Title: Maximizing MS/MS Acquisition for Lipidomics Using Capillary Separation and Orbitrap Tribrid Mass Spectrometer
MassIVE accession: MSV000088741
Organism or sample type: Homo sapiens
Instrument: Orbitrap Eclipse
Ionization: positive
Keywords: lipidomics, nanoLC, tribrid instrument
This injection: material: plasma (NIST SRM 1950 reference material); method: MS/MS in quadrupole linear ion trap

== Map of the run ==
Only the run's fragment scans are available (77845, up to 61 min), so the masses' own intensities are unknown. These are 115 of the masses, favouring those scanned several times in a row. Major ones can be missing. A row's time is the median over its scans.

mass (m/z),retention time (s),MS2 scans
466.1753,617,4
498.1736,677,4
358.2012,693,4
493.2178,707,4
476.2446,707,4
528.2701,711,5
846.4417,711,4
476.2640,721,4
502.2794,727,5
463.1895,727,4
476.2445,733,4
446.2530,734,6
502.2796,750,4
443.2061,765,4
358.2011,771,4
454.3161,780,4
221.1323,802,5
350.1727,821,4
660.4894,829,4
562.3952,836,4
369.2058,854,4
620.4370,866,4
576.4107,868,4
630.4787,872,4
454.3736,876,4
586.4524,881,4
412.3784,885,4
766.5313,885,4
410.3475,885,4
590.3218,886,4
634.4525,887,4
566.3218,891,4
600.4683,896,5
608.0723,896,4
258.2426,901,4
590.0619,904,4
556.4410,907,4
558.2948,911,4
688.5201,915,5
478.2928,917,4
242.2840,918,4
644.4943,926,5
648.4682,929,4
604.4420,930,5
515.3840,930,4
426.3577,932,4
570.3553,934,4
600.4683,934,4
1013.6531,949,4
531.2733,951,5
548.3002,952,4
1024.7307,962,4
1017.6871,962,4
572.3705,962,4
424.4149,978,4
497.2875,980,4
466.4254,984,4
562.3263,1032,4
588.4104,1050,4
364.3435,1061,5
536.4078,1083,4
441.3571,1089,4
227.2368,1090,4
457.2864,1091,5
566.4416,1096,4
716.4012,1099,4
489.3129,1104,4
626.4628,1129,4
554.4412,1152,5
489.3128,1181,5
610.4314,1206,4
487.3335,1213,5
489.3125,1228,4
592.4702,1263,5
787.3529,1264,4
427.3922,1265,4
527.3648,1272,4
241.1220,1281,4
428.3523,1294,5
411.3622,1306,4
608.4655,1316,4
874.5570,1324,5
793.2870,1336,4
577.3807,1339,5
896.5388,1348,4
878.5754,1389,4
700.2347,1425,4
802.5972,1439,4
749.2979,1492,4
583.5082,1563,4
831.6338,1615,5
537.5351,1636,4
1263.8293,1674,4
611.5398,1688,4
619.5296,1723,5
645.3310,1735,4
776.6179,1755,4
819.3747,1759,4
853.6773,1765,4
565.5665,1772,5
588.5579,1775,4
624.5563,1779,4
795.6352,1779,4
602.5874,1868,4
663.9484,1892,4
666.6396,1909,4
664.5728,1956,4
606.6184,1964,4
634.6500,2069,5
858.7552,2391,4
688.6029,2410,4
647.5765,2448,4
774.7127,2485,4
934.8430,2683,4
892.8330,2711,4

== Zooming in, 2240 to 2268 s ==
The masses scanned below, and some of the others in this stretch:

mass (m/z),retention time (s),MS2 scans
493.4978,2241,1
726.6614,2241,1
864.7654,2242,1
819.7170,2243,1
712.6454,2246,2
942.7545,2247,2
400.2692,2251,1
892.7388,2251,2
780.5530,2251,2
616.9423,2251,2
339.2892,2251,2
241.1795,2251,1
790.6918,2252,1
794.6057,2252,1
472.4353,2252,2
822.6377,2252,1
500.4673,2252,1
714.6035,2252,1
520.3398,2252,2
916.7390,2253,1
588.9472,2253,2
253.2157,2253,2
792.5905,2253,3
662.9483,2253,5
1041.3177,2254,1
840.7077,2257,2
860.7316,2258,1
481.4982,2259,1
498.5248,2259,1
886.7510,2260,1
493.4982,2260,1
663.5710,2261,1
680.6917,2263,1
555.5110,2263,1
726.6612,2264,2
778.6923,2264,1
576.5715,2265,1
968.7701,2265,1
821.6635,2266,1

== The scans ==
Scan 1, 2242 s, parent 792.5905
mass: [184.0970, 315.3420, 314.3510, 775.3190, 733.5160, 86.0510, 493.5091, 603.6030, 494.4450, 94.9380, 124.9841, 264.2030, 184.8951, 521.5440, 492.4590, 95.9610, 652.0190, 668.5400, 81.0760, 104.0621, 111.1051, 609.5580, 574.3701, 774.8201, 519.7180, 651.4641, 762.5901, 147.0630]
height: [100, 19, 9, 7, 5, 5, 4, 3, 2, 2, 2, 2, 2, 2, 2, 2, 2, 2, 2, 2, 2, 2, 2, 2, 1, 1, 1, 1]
Best ion formula, uncertain: C46H83NO7P+.
Peak formulas, by exact mass:
- 733.5160 = C43H74O7P+ loss of C3H9N
- 184.0970 = C9H14NO3+

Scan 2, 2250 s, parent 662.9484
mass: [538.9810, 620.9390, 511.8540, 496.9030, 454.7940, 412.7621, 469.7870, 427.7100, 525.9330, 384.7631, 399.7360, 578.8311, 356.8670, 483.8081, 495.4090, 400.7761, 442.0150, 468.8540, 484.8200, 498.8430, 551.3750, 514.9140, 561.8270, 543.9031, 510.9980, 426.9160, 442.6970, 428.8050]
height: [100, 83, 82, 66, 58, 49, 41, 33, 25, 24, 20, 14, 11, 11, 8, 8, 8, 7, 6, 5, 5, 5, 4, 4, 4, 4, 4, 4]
Reads as inorganic or metal-containing ion.

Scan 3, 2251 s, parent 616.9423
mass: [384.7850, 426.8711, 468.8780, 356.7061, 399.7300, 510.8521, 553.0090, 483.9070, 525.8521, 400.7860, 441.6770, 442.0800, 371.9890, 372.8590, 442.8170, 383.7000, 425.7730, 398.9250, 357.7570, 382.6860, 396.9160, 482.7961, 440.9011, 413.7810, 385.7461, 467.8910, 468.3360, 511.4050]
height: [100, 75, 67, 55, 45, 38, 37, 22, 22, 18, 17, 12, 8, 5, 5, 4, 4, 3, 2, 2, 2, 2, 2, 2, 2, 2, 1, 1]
Reads as inorganic or metal-containing ion.

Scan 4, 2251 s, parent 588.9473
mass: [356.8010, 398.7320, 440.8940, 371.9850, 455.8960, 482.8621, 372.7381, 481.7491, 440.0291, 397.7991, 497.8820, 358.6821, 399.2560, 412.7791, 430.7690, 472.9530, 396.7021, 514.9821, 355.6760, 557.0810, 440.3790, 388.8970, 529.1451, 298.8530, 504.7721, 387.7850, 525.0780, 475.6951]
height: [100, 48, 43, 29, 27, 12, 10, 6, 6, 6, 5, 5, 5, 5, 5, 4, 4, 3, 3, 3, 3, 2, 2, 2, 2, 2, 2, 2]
Reads as inorganic or metal-containing ion.

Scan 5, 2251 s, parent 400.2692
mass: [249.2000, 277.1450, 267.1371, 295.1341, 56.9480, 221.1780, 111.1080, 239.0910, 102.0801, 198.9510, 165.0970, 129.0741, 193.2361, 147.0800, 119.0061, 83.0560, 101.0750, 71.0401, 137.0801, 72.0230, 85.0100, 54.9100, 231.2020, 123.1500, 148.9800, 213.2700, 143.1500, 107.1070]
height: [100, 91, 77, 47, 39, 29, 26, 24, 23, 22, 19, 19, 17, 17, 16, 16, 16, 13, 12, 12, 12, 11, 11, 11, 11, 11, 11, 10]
Best ion formula, uncertain: C21H38NO6+. Much of the strong signal is not assigned to this ion.

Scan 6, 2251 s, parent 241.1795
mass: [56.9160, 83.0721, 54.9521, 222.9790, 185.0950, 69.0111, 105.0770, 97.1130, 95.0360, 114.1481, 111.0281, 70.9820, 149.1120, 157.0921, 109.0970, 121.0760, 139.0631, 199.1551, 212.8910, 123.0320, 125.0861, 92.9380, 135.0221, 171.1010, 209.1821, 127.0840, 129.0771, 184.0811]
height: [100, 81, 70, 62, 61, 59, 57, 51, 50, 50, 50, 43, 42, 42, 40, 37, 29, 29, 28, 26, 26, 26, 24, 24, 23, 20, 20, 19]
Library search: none. No confident formula.

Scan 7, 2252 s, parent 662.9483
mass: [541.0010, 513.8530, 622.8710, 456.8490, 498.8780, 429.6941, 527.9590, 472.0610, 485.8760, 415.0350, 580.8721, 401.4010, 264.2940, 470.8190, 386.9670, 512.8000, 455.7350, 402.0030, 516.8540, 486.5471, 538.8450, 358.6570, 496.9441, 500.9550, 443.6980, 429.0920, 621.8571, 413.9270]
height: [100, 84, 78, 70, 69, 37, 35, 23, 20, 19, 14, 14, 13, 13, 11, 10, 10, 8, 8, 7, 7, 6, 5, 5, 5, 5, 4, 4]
Reads as inorganic or metal-containing ion.

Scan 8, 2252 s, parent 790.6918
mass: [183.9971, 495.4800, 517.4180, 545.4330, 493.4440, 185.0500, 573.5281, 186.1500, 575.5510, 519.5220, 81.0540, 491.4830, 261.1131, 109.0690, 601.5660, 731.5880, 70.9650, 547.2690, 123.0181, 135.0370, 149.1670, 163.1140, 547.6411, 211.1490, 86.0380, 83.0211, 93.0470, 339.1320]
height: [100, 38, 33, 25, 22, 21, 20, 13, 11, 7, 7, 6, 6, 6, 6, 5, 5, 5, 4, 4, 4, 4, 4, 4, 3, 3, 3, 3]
Best ion formula, uncertain: C49H92NO6+. Much of the strong signal is not assigned to this ion.

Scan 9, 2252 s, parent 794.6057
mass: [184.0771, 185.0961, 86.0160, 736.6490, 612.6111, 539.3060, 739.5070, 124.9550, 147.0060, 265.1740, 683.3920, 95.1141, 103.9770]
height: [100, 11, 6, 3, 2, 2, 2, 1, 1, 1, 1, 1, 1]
The ion is C46H85NO7P+.

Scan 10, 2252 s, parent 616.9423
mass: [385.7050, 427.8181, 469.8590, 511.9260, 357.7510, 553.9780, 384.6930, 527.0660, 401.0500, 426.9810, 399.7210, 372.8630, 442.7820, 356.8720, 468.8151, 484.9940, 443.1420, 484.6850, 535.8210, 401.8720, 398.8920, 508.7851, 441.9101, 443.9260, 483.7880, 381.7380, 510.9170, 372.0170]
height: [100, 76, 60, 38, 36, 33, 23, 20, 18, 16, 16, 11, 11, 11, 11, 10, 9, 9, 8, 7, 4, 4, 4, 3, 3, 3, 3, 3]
Reads as inorganic or metal-containing ion.

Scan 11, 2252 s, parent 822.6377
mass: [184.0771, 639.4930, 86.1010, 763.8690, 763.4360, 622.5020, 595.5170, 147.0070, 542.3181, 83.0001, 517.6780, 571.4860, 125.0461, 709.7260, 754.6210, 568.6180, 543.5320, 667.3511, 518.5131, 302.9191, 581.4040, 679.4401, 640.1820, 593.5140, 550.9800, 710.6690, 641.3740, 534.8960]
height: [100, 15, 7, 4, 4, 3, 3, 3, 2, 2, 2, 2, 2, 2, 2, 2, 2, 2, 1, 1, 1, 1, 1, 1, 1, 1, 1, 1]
Best ion formula, uncertain: C48H89NO7P+.

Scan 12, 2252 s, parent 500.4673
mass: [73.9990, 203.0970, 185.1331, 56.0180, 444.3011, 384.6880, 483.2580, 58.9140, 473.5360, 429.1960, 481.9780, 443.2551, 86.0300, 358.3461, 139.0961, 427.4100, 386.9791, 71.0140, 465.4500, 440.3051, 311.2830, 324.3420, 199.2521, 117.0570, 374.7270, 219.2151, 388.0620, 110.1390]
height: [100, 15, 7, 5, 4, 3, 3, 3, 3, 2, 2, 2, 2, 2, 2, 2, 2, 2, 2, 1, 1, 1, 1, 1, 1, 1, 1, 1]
Best ion formula, uncertain: C30H62NO4+.

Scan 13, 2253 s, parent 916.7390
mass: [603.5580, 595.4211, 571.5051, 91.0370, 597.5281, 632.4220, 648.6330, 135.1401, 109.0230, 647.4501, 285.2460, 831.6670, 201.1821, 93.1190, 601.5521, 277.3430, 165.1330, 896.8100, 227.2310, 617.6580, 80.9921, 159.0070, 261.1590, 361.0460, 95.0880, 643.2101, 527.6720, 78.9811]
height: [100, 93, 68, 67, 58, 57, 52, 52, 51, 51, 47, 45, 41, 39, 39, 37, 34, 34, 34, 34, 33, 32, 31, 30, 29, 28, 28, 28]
Best ion formula, uncertain: C59H98NO6+.

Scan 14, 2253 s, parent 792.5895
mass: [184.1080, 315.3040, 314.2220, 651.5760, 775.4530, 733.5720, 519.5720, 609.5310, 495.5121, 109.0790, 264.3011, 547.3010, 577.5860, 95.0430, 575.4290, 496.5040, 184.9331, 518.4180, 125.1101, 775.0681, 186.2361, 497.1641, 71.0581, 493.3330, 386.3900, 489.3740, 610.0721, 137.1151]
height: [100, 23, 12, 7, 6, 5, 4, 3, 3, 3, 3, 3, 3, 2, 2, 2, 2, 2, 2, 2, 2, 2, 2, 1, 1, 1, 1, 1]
A weak lead: PC 38:4, C46H84NO8P, [M+H-H2O]+. This scan alone may not settle the call.
Peak formulas, by exact mass:
- 315.3040 = C23H39+
- 314.2220 = C21H30O2+•

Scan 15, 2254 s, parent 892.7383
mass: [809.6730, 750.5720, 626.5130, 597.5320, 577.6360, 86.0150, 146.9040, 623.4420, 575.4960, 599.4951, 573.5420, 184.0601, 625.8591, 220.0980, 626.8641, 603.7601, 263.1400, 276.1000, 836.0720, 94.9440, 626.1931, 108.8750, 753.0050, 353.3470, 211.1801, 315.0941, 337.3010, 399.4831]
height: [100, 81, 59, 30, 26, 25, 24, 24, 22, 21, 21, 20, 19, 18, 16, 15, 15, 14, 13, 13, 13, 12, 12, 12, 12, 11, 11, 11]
Best ion formula, uncertain: C57H98NO6+.

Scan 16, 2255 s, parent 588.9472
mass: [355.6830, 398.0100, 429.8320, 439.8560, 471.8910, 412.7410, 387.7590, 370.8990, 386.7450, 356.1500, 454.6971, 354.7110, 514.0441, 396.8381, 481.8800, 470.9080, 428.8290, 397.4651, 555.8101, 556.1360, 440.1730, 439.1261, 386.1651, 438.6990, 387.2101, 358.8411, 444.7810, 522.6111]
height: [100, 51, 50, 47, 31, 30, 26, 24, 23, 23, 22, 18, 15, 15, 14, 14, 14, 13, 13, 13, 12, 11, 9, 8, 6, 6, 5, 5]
Reads as inorganic or metal-containing ion.

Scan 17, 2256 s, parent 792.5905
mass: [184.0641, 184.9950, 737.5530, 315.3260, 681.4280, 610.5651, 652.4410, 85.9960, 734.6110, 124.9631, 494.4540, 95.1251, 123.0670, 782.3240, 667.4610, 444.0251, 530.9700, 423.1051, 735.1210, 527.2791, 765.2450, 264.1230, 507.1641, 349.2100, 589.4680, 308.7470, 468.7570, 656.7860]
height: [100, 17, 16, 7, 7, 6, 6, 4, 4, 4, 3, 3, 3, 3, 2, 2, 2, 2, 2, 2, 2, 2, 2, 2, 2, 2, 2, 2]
Probably PC 38:4, C46H84NO8P, as [M+H-H2O]+.
Peak formulas, by exact mass:
- 315.3260 = C20H43O2+

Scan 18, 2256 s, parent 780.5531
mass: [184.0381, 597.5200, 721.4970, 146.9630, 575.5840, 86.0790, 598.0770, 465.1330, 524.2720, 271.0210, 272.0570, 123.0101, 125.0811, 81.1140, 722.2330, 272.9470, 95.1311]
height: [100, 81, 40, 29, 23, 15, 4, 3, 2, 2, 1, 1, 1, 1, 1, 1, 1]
Best ion formula, uncertain: C44H79NO8P+. This scan alone may not settle the call.

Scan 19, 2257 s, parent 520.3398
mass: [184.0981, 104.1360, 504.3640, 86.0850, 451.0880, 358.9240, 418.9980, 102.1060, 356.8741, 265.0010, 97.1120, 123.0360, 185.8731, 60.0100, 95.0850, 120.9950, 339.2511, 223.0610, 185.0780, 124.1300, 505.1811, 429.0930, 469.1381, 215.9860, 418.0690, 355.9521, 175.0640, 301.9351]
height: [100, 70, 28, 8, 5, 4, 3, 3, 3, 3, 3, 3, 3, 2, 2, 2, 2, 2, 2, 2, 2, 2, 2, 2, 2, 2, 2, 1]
The ion is C26H51NO7P+. This scan alone may not settle the call.

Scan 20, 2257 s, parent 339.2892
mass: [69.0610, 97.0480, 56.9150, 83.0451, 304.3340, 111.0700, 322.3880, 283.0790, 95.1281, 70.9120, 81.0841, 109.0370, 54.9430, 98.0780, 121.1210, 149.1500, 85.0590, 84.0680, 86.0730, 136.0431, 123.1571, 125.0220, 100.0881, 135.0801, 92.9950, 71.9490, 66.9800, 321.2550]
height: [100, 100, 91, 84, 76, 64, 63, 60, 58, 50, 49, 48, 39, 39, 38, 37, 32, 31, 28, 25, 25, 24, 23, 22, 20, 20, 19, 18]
Best ion formula, uncertain: C21H39O3+. This scan alone may not settle the call. Much of the strong signal is not assigned to this ion.

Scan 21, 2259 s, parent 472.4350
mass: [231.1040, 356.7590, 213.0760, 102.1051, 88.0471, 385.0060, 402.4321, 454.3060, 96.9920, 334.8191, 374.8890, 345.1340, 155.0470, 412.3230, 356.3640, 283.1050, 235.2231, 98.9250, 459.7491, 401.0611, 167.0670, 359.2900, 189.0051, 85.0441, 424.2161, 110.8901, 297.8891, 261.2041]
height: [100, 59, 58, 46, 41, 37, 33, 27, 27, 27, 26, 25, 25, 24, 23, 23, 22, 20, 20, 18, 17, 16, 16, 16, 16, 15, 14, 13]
Best ion formula, uncertain: C28H58NO4+. This scan alone may not settle the call. Much of the strong signal is not assigned to this ion.

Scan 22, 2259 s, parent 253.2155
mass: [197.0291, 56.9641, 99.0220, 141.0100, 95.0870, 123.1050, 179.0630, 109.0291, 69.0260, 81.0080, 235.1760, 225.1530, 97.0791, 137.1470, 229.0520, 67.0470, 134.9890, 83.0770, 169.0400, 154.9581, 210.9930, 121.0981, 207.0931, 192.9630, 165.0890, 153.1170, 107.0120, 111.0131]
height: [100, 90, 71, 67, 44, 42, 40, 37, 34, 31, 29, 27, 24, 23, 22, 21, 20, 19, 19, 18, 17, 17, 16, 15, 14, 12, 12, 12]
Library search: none. No confident formula.

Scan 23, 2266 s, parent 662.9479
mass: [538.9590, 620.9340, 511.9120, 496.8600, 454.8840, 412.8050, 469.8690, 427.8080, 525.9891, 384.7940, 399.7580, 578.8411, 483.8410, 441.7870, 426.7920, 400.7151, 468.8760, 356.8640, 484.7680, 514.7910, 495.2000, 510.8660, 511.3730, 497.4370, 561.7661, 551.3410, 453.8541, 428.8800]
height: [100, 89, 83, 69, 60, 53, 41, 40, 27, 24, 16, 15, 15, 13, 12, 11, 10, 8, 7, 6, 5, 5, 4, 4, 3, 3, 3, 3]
Reads as inorganic or metal-containing ion.

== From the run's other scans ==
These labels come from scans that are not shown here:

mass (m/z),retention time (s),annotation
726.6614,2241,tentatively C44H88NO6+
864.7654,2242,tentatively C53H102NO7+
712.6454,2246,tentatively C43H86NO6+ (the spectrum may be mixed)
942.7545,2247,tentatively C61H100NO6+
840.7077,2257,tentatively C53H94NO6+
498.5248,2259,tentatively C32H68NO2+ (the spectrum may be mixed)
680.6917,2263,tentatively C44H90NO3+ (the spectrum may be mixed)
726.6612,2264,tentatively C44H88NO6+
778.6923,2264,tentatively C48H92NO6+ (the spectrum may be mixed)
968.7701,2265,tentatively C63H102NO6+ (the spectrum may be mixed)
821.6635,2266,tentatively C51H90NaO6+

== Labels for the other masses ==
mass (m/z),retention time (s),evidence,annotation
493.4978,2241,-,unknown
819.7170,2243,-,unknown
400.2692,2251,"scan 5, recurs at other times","tentatively C21H38NO6+ (the spectrum may be mixed) (perhaps background, or a peak's tail)"
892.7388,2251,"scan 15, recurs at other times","tentatively C57H98NO6+ (perhaps background, or a peak's tail)"
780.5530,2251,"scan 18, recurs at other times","tentatively C44H79NO8P+ (perhaps background, or a peak's tail)"
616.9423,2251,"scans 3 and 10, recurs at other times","probably an inorganic or metal-containing ion (perhaps background, or a peak's tail)"
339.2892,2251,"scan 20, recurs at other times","tentatively C21H39O3+ (the spectrum may be mixed) (perhaps background, or a peak's tail)"
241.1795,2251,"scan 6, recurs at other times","unknown (perhaps background, or a peak's tail)"
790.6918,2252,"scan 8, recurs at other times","tentatively C49H92NO6+ (the spectrum may be mixed) (perhaps background, or a peak's tail)"
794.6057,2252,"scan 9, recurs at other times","probably C46H85NO7P+ (perhaps background, or a peak's tail)"
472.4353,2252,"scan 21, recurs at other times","tentatively C28H58NO4+ (the spectrum may be mixed) (perhaps background, or a peak's tail)"
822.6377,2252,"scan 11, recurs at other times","tentatively C48H89NO7P+ (perhaps background, or a peak's tail)"
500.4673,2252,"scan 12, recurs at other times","tentatively C30H62NO4+ (perhaps background, or a peak's tail)"
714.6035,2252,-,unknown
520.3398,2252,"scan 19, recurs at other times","probably C26H51NO7P+ (perhaps background, or a peak's tail)"
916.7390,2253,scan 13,tentatively C59H98NO6+
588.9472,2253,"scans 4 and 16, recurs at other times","probably an inorganic or metal-containing ion (perhaps background, or a peak's tail)"
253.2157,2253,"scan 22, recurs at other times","unknown (perhaps background, or a peak's tail)"
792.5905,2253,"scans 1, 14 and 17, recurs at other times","likely PC 38:4, C46H84NO8P [M+H-H2O]+ (perhaps background, or a peak's tail)"
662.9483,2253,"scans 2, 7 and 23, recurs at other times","probably an inorganic or metal-containing ion (perhaps background, or a peak's tail)"
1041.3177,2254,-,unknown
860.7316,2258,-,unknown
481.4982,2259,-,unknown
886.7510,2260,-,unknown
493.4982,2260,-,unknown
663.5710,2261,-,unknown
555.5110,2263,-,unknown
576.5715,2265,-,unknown